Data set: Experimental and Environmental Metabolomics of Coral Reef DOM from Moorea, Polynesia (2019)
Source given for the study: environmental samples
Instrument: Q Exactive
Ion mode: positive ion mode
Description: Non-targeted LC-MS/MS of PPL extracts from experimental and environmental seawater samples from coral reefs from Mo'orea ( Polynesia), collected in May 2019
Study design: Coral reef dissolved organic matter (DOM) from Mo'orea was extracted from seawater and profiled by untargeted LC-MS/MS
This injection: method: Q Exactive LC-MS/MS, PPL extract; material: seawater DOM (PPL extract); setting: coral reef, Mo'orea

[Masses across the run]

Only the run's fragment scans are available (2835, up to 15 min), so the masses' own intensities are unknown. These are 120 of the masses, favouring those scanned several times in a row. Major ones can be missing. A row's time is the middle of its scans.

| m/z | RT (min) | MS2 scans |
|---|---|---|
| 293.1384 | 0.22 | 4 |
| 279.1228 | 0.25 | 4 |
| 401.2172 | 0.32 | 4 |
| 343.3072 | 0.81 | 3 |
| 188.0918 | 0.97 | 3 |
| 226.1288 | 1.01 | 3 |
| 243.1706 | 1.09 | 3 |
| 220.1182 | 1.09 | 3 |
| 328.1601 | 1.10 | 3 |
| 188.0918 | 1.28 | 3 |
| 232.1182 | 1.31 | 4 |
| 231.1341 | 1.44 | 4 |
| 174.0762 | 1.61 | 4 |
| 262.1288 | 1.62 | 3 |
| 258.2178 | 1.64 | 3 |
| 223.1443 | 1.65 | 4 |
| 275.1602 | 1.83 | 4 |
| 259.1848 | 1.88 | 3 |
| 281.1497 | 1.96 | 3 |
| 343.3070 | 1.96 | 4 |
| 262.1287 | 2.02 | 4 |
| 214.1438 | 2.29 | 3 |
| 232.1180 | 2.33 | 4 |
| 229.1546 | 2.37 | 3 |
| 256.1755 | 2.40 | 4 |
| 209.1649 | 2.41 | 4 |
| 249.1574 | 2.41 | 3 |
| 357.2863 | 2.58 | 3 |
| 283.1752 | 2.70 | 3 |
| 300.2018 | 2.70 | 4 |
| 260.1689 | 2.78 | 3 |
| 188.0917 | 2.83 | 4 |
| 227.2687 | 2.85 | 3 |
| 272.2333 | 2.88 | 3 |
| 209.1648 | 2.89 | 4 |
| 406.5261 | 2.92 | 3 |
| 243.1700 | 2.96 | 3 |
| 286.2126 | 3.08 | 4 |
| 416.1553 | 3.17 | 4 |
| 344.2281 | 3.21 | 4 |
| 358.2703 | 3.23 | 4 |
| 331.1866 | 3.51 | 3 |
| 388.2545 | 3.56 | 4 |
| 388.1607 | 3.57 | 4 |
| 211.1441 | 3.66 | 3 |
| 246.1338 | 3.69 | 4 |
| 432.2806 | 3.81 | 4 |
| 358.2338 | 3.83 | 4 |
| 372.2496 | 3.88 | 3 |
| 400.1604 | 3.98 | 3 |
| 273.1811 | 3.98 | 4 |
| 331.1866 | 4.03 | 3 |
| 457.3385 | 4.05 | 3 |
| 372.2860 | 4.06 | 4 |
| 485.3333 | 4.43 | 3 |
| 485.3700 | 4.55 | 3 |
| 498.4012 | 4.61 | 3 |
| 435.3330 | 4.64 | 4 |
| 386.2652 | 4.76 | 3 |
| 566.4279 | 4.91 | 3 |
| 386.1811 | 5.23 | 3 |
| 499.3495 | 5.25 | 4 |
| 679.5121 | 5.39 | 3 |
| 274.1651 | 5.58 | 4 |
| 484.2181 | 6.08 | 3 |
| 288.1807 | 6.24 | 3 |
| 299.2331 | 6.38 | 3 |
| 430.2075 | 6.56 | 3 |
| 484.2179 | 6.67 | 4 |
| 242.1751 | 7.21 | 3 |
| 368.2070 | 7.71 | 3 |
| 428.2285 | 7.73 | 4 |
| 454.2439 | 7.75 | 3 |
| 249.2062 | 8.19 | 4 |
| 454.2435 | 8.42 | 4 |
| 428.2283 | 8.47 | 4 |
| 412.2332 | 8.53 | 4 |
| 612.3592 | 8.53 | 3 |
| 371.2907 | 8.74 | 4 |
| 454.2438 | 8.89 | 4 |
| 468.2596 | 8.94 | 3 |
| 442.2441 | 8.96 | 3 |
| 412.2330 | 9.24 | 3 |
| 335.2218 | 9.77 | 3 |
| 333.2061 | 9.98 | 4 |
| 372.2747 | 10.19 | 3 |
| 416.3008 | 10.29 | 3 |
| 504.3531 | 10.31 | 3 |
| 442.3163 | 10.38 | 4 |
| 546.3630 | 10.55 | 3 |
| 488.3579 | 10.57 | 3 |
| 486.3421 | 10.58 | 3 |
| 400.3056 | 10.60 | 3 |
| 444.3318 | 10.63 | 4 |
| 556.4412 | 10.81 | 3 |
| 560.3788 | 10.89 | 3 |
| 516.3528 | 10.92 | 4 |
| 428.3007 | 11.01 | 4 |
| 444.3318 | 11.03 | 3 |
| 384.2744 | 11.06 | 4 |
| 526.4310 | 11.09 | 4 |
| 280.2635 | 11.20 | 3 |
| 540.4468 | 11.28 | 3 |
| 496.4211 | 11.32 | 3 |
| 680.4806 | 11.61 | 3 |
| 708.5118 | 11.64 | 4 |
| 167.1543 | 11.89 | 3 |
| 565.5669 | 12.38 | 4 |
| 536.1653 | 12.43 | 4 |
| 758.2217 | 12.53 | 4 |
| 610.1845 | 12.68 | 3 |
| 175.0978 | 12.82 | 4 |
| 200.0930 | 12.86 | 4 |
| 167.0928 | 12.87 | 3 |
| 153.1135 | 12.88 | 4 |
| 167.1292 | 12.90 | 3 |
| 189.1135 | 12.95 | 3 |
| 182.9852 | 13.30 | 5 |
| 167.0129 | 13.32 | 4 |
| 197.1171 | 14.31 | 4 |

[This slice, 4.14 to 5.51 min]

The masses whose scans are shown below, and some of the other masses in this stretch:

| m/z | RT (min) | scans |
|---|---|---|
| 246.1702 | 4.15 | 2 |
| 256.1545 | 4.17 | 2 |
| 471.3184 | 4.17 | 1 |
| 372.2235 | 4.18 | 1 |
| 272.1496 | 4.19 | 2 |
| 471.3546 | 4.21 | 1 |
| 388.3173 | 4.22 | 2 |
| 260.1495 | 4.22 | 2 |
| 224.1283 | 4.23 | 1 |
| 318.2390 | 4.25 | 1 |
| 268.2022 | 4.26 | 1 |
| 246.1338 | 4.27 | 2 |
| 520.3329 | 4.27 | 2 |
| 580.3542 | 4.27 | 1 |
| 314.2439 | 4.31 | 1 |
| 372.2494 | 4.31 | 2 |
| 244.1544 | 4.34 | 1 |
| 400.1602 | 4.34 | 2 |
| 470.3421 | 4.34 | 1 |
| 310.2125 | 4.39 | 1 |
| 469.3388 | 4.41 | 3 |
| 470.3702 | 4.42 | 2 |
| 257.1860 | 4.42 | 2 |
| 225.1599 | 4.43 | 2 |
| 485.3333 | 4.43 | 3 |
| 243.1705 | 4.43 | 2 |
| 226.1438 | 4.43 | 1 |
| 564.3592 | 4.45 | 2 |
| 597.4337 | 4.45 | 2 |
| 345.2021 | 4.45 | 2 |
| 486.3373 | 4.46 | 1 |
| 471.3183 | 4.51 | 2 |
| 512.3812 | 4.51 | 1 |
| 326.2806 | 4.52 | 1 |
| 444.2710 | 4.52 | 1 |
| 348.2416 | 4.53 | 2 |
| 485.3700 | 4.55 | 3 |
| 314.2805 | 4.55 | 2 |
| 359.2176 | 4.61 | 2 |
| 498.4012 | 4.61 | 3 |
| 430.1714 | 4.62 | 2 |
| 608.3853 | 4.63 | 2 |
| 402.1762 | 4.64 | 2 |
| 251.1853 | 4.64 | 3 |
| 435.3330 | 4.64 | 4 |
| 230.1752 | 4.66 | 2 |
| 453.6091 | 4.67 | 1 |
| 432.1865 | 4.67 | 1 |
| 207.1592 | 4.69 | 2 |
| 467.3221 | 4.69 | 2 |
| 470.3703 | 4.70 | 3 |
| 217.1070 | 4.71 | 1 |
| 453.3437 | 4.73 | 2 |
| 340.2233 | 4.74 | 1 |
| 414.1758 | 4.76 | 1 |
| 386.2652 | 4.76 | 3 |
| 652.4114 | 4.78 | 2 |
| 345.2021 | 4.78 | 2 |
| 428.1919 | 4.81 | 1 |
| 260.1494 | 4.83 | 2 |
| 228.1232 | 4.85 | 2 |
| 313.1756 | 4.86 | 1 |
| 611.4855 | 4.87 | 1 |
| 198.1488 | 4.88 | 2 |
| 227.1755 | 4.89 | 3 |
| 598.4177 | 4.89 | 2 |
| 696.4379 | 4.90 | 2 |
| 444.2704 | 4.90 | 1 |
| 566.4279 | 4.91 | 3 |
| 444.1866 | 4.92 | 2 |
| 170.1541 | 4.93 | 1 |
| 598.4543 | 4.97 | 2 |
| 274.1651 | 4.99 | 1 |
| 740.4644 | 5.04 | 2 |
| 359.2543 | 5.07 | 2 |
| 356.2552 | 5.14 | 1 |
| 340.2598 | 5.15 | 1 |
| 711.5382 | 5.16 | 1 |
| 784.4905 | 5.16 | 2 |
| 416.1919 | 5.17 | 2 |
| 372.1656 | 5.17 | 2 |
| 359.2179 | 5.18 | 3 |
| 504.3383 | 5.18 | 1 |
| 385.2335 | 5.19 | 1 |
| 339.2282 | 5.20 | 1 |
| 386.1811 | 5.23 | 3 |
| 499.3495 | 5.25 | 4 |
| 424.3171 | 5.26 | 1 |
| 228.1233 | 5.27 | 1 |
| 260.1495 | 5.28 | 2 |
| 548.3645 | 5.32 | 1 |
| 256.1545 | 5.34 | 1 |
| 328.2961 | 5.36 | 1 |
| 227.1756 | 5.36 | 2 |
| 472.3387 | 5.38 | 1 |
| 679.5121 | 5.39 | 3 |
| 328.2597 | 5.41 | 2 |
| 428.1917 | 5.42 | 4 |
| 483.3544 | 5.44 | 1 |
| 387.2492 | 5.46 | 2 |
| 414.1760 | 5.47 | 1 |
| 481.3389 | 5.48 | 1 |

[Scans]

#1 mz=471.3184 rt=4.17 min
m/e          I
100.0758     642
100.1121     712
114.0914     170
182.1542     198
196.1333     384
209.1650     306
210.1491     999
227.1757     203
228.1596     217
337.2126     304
Ion C23H43N4O6+, likely [M+H]+ of C23H42N4O6; structure open.
Annotated peaks: m/z 337.2126 C18H29N2O4+; m/z 228.1596 C12H22NO3+; m/z 227.1757 C12H23N2O2+; m/z 210.1491 C12H20NO2+; m/z 209.1650 C12H21N2O+; m/z 196.1333 C11H18NO2+; m/z 182.1542 C11H20NO+; m/z 114.0914 C6H12NO+; m/z 100.1121 C6H14N+; m/z 100.0758 C5H10NO+

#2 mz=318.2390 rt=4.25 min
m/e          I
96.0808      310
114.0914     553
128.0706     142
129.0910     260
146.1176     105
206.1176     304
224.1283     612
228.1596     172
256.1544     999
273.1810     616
Mass differences fit C2H7N to 273.1810. Small ions: 146.1176 C7H16NO2+, 129.0910 C7H13O2+, 128.0706 C6H10NO2+, 114.0914 C6H12NO+, 96.0808 C6H10N+. Candidate ion formulas, none certain: C15H32N3O4+, score 0.14. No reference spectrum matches.

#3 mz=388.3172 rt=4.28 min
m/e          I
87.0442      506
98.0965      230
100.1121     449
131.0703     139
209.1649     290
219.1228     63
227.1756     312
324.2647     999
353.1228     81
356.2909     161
Ion C20H42N3O4+, likely [M+H]+ of C20H41N3O4; structure open. A better scan would help confirm this.
Annotated peaks: m/z 356.2909 C19H38N3O3+ (loss of CH4O); m/z 324.2647 C18H34N3O2+; m/z 227.1756 C12H23N2O2+; m/z 209.1649 C12H21N2O+; m/z 131.0703 C6H11O3+; m/z 100.1121 C6H14N+; m/z 98.0965 C6H12N+; m/z 87.0442 C4H7O2+

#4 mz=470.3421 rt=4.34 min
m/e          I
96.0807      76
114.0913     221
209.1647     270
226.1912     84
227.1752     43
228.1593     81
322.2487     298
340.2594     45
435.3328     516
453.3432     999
Ion formula C24H45N4O5+; adduct and structure open. The selected precursor is its M+1 isotope peak.

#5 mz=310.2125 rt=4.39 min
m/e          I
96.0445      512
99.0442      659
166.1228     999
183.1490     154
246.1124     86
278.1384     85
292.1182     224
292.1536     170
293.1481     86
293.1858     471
Mass differences fit NH3 to 293.1858. Candidate ion formulas, none certain: C16H28N3O3+, score 0.94. Top candidate: [M+H]+ of C16H27N3O3. Assuming C16H28N3O3+: fragments: 293.1858 C16H25N2O3+, 183.1490 C10H19N2O+, 166.1228 C10H16NO+, 99.0442 C5H7O2+, 96.0445 C5H6NO+. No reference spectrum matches.

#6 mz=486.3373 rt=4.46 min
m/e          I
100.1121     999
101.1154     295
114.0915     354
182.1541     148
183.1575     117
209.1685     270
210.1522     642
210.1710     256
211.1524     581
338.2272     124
Ion formula C24H45N4O6+; adduct and structure open. The selected precursor is its M+1 isotope peak.

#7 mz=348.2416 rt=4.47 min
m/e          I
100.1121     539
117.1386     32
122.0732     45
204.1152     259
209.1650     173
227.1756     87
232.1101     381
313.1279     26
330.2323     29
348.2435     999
Best ion formula, uncertain: C17H35ClN3O2+.
Annotated peaks: m/z 348.2435 precursor; m/z 232.1101 C11H19ClNO2+; m/z 227.1756 C12H23N2O2+; m/z 204.1152 C10H19ClNO+; m/z 122.0732 C5H13ClN+; m/z 117.1386 C6H17N2+; m/z 100.1121 C6H14N+
Chance of each structure for C17H34ClN3O2 [M+H]+: NCCCCCCNC(=O)CCCCC(=O)NCCCCCCl (in silico): 0.17; other: 0.83

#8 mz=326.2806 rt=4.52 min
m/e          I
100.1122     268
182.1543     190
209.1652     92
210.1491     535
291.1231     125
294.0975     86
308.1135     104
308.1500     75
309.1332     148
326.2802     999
Candidate ion formulas, none certain: C18H36N3O2+, score 0.60. Top candidate: [M+H]+ of C18H35N3O2. Assuming C18H36N3O2+: fragments: 210.1491 C12H20NO2+, 209.1652 C12H21N2O+, 182.1543 C11H20NO+, 100.1122 C6H14N+. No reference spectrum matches.

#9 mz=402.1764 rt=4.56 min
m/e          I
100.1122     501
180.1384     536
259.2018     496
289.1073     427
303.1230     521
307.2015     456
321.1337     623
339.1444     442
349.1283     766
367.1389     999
Probably not a sample metabolite as such: calcium adduct ion, CaC17H32NO7+.

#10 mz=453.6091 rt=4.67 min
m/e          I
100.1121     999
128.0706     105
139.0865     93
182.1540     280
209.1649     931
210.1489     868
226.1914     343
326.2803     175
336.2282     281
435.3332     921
Small ions: 139.0865 C7H11N2O+, 128.0706 C6H10NO2+, 100.1121 C6H14N+. No formula scored well. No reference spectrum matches.

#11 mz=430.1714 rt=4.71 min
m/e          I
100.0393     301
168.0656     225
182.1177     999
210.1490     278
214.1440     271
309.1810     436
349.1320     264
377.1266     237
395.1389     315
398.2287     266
Best ion formula, uncertain: C19H28NO10+.

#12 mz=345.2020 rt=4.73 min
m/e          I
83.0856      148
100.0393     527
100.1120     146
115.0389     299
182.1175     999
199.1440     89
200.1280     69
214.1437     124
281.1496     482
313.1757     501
Likely COC(=O)CCC(=O)NCCCCCCNC(=O)CCC(=O)OC (C16H28N2O6, [M+H]+).
Annotated peaks: m/z 313.1757 C15H25N2O5+ (loss of CH4O); m/z 281.1496 C14H21N2O4+; m/z 214.1437 C11H20NO3+ (*CCCCCCNC(=O)CCC(=O)OC); m/z 200.1280 C10H18NO3+ (*CCCCCNC(=O)CCC(=O)OC); m/z 199.1440 C10H19N2O2+; m/z 182.1175 C10H16NO2+; m/z 115.0389 C5H7O3+ (*C(=O)CCC(=O)OC); m/z 100.1120 C6H14N+; m/z 100.0393 C4H6NO2+; m/z 83.0856 C6H11+
Chance of each structure for C16H28N2O6 [M+H]+: COC(=O)CCC(=O)NCCCCCCNC(=O)CCC(=O)OC: 0.71; other: 0.29

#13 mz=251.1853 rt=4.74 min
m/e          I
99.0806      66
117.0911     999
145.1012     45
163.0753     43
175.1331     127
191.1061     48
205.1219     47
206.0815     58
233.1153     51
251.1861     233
Ion C12H27O5+, likely [M+H]+ of C12H26O5; structure open. Class: Organooxygen compounds.
Annotated peaks: m/z 251.1861 precursor; m/z 175.1331 C9H19O3+ (loss of C3H8O2); m/z 117.0911 C6H13O2+; m/z 99.0806 C6H11O+

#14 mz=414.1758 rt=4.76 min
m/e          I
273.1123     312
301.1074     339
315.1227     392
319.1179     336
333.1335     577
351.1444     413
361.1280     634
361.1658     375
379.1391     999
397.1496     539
Ion C19H28NO9+, likely [M+NH4]+ of C19H24O9; structure open.
Annotated peaks: m/z 397.1496 C19H25O9+ (loss of NH3); m/z 379.1391 C19H23O8+ (loss of H2O + NH3); m/z 361.1280 C19H21O7+ (loss of 2 H2O + NH3); m/z 351.1444 C18H23O7+ (loss of CH5NO2); m/z 333.1335 C18H21O6+; m/z 319.1179 C17H19O6+; m/z 315.1227 C18H19O5+; m/z 301.1074 C17H17O5+; m/z 273.1123 C16H17O4+

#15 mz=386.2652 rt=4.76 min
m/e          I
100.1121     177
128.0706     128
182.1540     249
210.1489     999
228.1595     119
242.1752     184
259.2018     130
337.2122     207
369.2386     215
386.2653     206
Ion C19H36N3O5+, likely [M+H]+ of C19H35N3O5; structure open.
Annotated peaks: m/z 386.2653 precursor; m/z 369.2386 C19H33N2O5+ (loss of NH3); m/z 337.2122 C18H29N2O4+; m/z 259.2018 C13H27N2O3+; m/z 242.1752 C13H24NO3+; m/z 228.1595 C12H22NO3+; m/z 210.1489 C12H20NO2+; m/z 182.1540 C11H20NO+; m/z 128.0706 C6H10NO2+; m/z 100.1121 C6H14N+

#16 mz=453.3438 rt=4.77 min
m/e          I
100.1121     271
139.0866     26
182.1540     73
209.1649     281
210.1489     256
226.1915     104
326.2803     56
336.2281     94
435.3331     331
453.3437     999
Ion formula C24H45N4O4+; adduct and structure open. Class: Lactams.
Annotated peaks: m/z 453.3437 precursor; m/z 435.3331 C24H43N4O3+ (loss of H2O); m/z 336.2281 C18H30N3O3+; m/z 326.2803 C18H36N3O2+; m/z 226.1915 C12H24N3O+; m/z 210.1489 C12H20NO2+; m/z 209.1649 C12H21N2O+; m/z 182.1540 C11H20NO+; m/z 139.0866 C7H11N2O+; m/z 100.1121 C6H14N+

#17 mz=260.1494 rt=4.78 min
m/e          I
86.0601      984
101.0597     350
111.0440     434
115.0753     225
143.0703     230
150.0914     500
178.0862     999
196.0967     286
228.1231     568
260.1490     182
Ion formula C12H22NO5+; adduct and structure open.
Annotated peaks: m/z 260.1490 precursor; m/z 228.1231 C11H18NO4+ (loss of CH4O); m/z 196.0967 C10H14NO3+; m/z 178.0862 C10H12NO2+; m/z 150.0914 C9H12NO+; m/z 143.0703 C7H11O3+; m/z 115.0753 C6H11O2+; m/z 111.0440 C6H7O2+; m/z 101.0597 C5H9O2+; m/z 86.0601 C4H8NO+

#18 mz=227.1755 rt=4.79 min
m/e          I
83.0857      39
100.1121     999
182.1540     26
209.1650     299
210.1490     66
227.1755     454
Ion formula C12H23N2O2+; adduct and structure open.
Annotated peaks: m/z 227.1755 precursor; m/z 210.1490 C12H20NO2+ (loss of NH3); m/z 209.1650 C12H21N2O+ (loss of H2O); m/z 100.1121 C6H14N+

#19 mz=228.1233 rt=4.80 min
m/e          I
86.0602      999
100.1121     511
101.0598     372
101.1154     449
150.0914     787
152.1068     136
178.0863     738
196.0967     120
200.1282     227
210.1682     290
Ion formula C11H18NO4+; adduct and structure open.
Annotated peaks: m/z 200.1282 C10H18NO3+ (loss of CO); m/z 196.0967 C10H14NO3+ (loss of CH4O); m/z 178.0863 C10H12NO2+; m/z 152.1068 C9H14NO+ (loss of C2H4O3); m/z 150.0914 C9H12NO+ (loss of C2H6O3); m/z 101.0598 C5H9O2+; m/z 100.1121 C6H14N+; m/z 86.0602 C4H8NO+

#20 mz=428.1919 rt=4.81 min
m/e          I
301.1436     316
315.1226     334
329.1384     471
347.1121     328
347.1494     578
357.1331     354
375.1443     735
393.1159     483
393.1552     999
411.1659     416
Ion C20H30NO9+, likely [M+NH4]+ of C20H26O9; structure open.
Annotated peaks: m/z 411.1659 C20H27O9+ (loss of NH3); m/z 393.1552 C20H25O8+ (loss of H2O + NH3); m/z 375.1443 C20H23O7+ (loss of 2 H2O + NH3); m/z 357.1331 C20H21O6+; m/z 347.1494 C19H23O6+; m/z 347.1121 C18H19O7+; m/z 329.1384 C19H21O5+; m/z 315.1226 C18H19O5+; m/z 301.1436 C18H21O4+

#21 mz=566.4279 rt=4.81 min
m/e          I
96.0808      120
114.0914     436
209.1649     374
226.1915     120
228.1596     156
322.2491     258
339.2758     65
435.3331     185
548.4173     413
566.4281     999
Tentatively O=C1CCCCCNC(=O)CCCCCNC(=O)CCCCCNC(=O)CCCCCNC(=O)CCCCCN1 (C30H55N5O5, [M+H]+).
Annotated peaks: m/z 566.4281 precursor; m/z 548.4173 C30H54N5O4+ (loss of H2O); m/z 435.3331 C24H43N4O3+; m/z 339.2758 C18H35N4O2+; m/z 322.2491 C18H32N3O2+; m/z 228.1596 C12H22NO3+; m/z 226.1915 C12H24N3O+; m/z 209.1649 C12H21N2O+; m/z 114.0914 C6H12NO+; m/z 96.0808 C6H10N+
Chance of each structure for C30H55N5O5 [M+H]+: O=C1CCCCCNC(=O)CCCCCNC(=O)CCCCCNC(=O)CCCCCNC(=O)CCCCCN1: 0.58; other: 0.42

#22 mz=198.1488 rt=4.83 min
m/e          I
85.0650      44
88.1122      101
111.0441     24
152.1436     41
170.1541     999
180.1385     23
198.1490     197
Ion formula C11H20NO2+; adduct and structure open.
Annotated peaks: m/z 198.1490 precursor; m/z 170.1541 C10H20NO+ (loss of CO); m/z 152.1436 C10H18N+ (loss of CH2O2); m/z 88.1122 C5H14N+; m/z 85.0650 C5H9O+

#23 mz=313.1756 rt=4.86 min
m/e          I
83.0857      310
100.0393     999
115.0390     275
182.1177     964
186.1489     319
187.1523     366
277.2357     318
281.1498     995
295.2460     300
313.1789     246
Best ion formula, uncertain: C15H25N2O5+.
Annotated peaks: m/z 313.1789 precursor; m/z 281.1498 C14H21N2O4+ (loss of CH4O); m/z 186.1489 C10H20NO2+; m/z 182.1177 C10H16NO2+; m/z 115.0390 C5H7O3+; m/z 100.0393 C4H6NO2+; m/z 83.0857 C6H11+

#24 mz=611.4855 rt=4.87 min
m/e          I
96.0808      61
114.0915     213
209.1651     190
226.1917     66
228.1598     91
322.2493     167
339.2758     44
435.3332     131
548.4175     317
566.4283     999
Mass differences fit C2H7N to 566.4283. Small ions: 114.0915 C6H12NO+, 96.0808 C6H10N+. No formula scored well. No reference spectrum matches.

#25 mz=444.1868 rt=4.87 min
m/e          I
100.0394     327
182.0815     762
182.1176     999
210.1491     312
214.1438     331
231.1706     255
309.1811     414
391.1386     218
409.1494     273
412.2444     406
Ion formula C20H30NO10+; adduct and structure open.
Annotated peaks: m/z 409.1494 C20H25O9+ (loss of H2O + NH3); m/z 391.1386 C20H23O8+ (loss of 2 H2O + NH3); m/z 214.1438 C11H20NO3+; m/z 210.1491 C12H20NO2+; m/z 182.1176 C10H16NO2+; m/z 182.0815 C9H12NO3+

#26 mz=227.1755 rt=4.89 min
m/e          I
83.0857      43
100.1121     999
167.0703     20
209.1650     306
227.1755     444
Ion formula C12H23N2O2+; adduct and structure open.
Annotated peaks: m/z 227.1755 precursor; m/z 209.1650 C12H21N2O+ (loss of H2O); m/z 100.1121 C6H14N+; m/z 83.0857 C6H11+

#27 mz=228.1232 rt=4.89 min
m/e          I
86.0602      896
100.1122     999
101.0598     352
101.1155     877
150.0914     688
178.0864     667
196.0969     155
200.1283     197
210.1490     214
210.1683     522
Ion C11H18NO4+, likely [M+H]+ of C11H17NO4; structure open.
Annotated peaks: m/z 200.1283 C10H18NO3+ (loss of CO); m/z 196.0969 C10H14NO3+ (loss of CH4O); m/z 178.0864 C10H12NO2+; m/z 150.0914 C9H12NO+ (loss of C2H6O3); m/z 101.0598 C5H9O2+; m/z 100.1122 C6H14N+; m/z 86.0602 C4H8NO+

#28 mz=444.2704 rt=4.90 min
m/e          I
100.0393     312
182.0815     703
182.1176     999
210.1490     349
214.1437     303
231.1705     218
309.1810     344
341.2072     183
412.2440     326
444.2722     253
Best ion formula, uncertain: C21H38N3O7+.
Annotated peaks: m/z 444.2722 precursor; m/z 412.2440 C20H34N3O6+ (loss of CH4O); m/z 341.2072 C17H29N2O5+; m/z 309.1810 C16H25N2O4+; m/z 231.1705 C11H23N2O3+; m/z 214.1437 C11H20NO3+; m/z 210.1490 C12H20NO2+; m/z 182.1176 C10H16NO2+; m/z 182.0815 C9H12NO3+; m/z 100.0393 C4H6NO2+

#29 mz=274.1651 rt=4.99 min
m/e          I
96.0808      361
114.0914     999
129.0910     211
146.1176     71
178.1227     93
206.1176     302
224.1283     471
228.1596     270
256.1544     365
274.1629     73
Tentatively 6-[(6-methoxy-6-oxohexyl)amino]-6-oxohexanoic acid, COC(=O)CCCCCNC(=O)CCCCC(=O)O (C13H23NO5, [M+H]+). Class: Fatty Acyls.
Annotated peaks: m/z 274.1629 precursor; m/z 256.1544 C13H22NO4+ (loss of H2O); m/z 228.1596 C12H22NO3+ (loss of CH2O2); m/z 224.1283 C12H18NO3+; m/z 206.1176 C12H16NO2+; m/z 178.1227 C11H16NO+; m/z 146.1176 C7H16NO2+; m/z 129.0910 C7H13O2+; m/z 114.0914 C6H12NO+; m/z 96.0808 C6H10N+
Chance of each structure for C13H23NO5 [M+H]+: 6-[(6-methoxy-6-oxohexyl)amino]-6-oxohexanoic acid, COC(=O)CCCCCNC(=O)CCCCC(=O)O: 0.67; other: 0.33

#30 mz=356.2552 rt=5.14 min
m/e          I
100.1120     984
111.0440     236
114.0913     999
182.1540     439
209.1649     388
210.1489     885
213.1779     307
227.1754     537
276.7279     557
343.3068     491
Small ions: 114.0913 C6H12NO+, 111.0440 C6H7O2+, 100.1120 C6H14N+. No formula scored well. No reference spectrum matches.

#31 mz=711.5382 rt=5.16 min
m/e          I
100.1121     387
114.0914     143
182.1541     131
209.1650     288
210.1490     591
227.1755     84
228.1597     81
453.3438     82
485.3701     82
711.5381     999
Ion C37H71N6O7+, likely [M+H]+ of C37H70N6O7; structure open.
Annotated peaks: m/z 711.5381 precursor; m/z 485.3701 C25H49N4O5+; m/z 453.3438 C24H45N4O4+; m/z 228.1597 C12H22NO3+; m/z 227.1755 C12H23N2O2+; m/z 210.1490 C12H20NO2+; m/z 209.1650 C12H21N2O+; m/z 182.1541 C11H20NO+; m/z 114.0914 C6H12NO+; m/z 100.1121 C6H14N+

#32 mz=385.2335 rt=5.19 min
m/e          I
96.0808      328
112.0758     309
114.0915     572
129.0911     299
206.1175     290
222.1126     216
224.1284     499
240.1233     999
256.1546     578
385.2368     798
Small ions: 129.0911 C7H13O2+, 114.0915 C6H12NO+, 112.0758 C6H10NO+, 96.0808 C6H10N+. Candidate ion formulas, none certain: C19H33N2O6+, score 0.43. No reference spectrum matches.

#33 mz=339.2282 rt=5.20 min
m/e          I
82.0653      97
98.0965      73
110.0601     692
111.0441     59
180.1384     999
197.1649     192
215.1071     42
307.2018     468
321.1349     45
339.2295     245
Ion C18H31N2O4+, likely [M+H]+ of C18H30N2O4; structure open.
Annotated peaks: m/z 339.2295 precursor; m/z 307.2018 C17H27N2O3+ (loss of CH4O); m/z 197.1649 C11H21N2O+; m/z 180.1384 C11H18NO+; m/z 111.0441 C6H7O2+; m/z 110.0601 C6H8NO+; m/z 98.0965 C6H12N+; m/z 82.0653 C5H8N+

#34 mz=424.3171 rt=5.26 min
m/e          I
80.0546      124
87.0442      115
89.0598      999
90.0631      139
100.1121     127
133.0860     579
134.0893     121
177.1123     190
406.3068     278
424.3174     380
Mass differences fit H2O to 406.3068. Small ions: 133.0860 C6H13O3+, 100.1121 C6H14N+, 89.0598 C4H9O2+, 87.0442 C4H7O2+. No formula scored well. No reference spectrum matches.

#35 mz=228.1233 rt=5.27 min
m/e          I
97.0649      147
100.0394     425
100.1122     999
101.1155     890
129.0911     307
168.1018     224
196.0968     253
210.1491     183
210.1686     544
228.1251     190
Best ion formula, uncertain: C11H18NO4+.
Annotated peaks: m/z 228.1251 precursor; m/z 196.0968 C10H14NO3+ (loss of CH4O); m/z 168.1018 C9H14NO2+ (loss of C2H4O2); m/z 129.0911 C7H13O2+ (loss of C4H5NO2); m/z 100.1122 C6H14N+; m/z 100.0394 C4H6NO2+; m/z 97.0649 C6H9O+

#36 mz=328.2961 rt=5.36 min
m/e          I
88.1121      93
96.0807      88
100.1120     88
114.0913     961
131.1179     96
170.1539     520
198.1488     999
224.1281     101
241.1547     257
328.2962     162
Small ions: 170.1539 C10H20NO+, 131.1179 C6H15N2O+, 114.0913 C6H12NO+, 100.1120 C6H14N+, 96.0807 C6H10N+, 88.1121 C5H14N+. Candidate ion formulas, none certain: C18H38N3O2+, score 0.35. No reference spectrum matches.

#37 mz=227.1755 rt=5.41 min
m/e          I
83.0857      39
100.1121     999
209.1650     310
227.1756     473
Ion formula C12H23N2O2+; adduct and structure open.
Annotated peaks: m/z 227.1756 precursor; m/z 209.1650 C12H21N2O+ (loss of H2O); m/z 100.1121 C6H14N+

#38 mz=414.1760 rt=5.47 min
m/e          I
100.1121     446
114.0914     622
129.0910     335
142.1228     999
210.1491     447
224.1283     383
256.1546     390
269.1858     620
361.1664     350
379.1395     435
Ion formula C19H28NO9+; adduct and structure open.
Annotated peaks: m/z 379.1395 C19H23O8+ (loss of H2O + NH3); m/z 256.1546 C13H22NO4+; m/z 224.1283 C12H18NO3+; m/z 210.1491 C12H20NO2+; m/z 129.0910 C7H13O2+

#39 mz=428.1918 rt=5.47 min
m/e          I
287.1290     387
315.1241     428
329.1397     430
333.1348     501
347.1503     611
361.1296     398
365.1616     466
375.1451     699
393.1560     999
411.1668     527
Ion formula C20H30NO9+; adduct and structure open.
Annotated peaks: m/z 393.1560 C20H25O8+ (loss of H2O + NH3); m/z 375.1451 C20H23O7+ (loss of 2 H2O + NH3); m/z 361.1296 C19H21O7+; m/z 347.1503 C19H23O6+; m/z 329.1397 C19H21O5+; m/z 315.1241 C18H19O5+; m/z 287.1290 C17H19O4+

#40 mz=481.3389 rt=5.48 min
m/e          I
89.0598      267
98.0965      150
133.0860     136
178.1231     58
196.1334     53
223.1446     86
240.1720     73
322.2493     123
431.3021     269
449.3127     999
Best ion formula, uncertain: C25H45N4O5+.
Annotated peaks: m/z 449.3127 C24H41N4O4+ (loss of CH4O); m/z 431.3021 C24H39N4O3+; m/z 322.2493 C18H32N3O2+; m/z 223.1446 C12H19N2O2+; m/z 196.1334 C11H18NO2+; m/z 178.1231 C11H16NO+; m/z 98.0965 C6H12N+

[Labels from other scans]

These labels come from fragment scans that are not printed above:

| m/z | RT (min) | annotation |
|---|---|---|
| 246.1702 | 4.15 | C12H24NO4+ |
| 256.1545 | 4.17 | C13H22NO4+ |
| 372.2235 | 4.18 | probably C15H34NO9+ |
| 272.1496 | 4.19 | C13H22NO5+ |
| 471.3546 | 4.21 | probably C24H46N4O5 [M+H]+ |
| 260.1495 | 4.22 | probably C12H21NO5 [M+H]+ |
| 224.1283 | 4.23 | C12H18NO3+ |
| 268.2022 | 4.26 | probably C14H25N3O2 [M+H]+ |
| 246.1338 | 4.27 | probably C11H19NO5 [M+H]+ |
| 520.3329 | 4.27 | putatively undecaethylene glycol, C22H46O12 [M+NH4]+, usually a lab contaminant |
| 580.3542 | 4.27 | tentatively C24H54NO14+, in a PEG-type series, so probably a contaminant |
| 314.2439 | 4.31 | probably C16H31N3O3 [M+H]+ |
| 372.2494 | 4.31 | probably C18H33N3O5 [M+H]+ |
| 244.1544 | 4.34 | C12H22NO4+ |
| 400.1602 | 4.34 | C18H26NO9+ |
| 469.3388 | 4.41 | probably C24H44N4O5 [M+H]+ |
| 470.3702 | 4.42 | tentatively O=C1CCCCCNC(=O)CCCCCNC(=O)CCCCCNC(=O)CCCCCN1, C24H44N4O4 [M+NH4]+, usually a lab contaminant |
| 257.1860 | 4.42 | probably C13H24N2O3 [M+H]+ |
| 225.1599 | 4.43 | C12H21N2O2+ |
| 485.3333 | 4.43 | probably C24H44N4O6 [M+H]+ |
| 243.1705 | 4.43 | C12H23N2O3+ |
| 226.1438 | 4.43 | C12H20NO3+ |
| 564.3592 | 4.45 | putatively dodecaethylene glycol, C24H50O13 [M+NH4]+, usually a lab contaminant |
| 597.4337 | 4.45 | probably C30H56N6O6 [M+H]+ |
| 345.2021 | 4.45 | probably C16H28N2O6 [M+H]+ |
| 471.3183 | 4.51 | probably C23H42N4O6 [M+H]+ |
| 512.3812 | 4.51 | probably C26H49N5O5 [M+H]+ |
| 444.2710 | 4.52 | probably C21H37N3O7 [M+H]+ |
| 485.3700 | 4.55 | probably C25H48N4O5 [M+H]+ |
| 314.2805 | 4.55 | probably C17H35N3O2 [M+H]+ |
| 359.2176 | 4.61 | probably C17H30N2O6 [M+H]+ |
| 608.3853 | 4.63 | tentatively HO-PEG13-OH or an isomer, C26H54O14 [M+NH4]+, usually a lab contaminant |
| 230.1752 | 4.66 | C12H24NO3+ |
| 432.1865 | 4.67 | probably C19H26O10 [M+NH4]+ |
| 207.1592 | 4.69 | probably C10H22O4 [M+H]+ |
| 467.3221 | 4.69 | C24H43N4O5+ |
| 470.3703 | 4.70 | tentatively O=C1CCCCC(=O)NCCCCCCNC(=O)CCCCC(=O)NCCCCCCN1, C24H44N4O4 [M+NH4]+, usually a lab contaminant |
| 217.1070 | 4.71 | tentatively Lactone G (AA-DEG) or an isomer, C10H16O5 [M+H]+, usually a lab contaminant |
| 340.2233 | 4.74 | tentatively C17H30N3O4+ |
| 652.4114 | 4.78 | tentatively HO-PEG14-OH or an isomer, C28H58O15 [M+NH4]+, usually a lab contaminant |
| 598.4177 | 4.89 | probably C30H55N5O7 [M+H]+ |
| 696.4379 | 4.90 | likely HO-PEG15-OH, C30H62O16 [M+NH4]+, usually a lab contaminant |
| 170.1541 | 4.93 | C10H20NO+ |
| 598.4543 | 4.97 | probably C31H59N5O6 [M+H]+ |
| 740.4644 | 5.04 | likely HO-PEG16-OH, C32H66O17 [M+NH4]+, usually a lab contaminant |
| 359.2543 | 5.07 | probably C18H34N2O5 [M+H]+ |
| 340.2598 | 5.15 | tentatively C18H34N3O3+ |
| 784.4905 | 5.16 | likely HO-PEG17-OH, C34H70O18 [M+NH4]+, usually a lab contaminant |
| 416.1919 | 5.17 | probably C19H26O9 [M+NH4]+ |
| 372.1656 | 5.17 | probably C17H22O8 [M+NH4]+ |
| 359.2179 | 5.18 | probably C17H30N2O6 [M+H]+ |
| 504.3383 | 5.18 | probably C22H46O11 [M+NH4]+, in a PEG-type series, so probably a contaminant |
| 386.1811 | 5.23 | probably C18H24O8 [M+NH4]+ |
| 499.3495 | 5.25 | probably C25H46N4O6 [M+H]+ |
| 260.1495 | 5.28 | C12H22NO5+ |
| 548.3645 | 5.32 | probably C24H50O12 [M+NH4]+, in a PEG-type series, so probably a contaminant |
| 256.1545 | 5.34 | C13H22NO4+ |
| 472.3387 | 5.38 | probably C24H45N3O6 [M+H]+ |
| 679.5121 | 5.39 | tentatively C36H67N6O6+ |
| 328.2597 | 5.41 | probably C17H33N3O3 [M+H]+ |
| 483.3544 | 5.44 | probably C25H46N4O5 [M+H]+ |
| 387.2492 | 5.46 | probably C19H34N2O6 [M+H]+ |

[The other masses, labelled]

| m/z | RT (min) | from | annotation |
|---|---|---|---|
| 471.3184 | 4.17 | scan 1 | probably C23H42N4O6 [M+H]+ |
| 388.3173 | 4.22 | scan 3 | probably C20H41N3O4 [M+H]+ |
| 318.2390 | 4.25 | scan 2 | unknown |
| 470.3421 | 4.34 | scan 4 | perhaps an isotope peak of C24H45N4O5+ |
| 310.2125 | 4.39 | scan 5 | unknown |
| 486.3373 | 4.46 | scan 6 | perhaps an isotope peak of C24H45N4O6+ |
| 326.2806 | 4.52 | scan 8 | unknown |
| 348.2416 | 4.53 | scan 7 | tentatively C17H35ClN3O2+ |
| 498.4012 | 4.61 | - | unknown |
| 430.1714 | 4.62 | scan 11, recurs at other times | tentatively C19H28NO10+ (perhaps background, or a peak's tail) |
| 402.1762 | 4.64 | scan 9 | probably a calcium adduct ion |
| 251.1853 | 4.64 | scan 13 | probably C12H26O5 [M+H]+ |
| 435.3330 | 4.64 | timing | probably [M+H-H2O]+ of the molecule that gives 470.3703 (tentatively O=C1CCCCC(=O)NCCCCCCNC(=O)CCCCC(=O)NCCCCCCN1), usually a lab contaminant |
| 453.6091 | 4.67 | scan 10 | unknown |
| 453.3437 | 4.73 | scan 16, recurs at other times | C24H45N4O4+ (perhaps background, or a peak's tail) |
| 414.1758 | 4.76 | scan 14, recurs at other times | probably C19H24O9 [M+NH4]+ (perhaps background, or a peak's tail) |
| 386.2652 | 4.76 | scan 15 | probably C19H35N3O5 [M+H]+ |
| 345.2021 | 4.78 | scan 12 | likely COC(=O)CCC(=O)NCCCCCCNC(=O)CCC(=O)OC, C16H28N2O6 [M+H]+, usually a lab contaminant |
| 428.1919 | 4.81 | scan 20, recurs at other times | probably C20H26O9 [M+NH4]+ (perhaps background, or a peak's tail) |
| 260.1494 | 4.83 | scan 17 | C12H22NO5+ |
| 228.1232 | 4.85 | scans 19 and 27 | probably C11H17NO4 [M+H]+ |
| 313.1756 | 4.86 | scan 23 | tentatively C15H25N2O5+ |
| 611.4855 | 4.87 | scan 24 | unknown |
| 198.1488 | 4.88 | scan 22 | C11H20NO2+ |
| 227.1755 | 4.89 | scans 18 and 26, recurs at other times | C12H23N2O2+ (perhaps background, or a peak's tail) |
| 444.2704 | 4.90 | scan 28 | tentatively C21H38N3O7+ |
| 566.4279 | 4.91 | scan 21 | tentatively O=C1CCCCCNC(=O)CCCCCNC(=O)CCCCCNC(=O)CCCCCNC(=O)CCCCCN1, C30H55N5O5 [M+H]+, usually a lab contaminant |
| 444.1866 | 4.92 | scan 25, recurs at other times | C20H30NO10+ (perhaps background, or a peak's tail) |
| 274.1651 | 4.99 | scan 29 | tentatively 6-[(6-methoxy-6-oxohexyl)amino]-6-oxohexanoic acid, C13H23NO5 [M+H]+, usually a lab contaminant |
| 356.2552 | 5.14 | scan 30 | unknown |
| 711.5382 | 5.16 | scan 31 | probably C37H70N6O7 [M+H]+ |
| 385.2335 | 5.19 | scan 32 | unknown |
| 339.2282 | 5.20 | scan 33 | probably C18H30N2O4 [M+H]+ |
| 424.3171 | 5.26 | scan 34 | unknown |
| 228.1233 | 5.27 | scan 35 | tentatively C11H18NO4+ |
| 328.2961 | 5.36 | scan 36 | unknown |
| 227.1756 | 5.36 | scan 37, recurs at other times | C12H23N2O2+ (perhaps background, or a peak's tail) |
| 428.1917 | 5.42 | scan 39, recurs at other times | C20H30NO9+ (perhaps background, or a peak's tail) |
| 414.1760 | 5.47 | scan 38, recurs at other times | C19H28NO9+ (perhaps background, or a peak's tail) |
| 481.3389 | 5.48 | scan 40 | tentatively C25H45N4O5+ |

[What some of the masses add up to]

- At 4.70 min, 2 masses probably come from one molecule, tentatively O=C1CCCCC(=O)NCCCCCCNC(=O)CCCCC(=O)NCCCCCCN1 (C24H44N4O4), usually a lab contaminant: 470.3703 [M+NH4]+ and 435.3330 [M+H-H2O]+.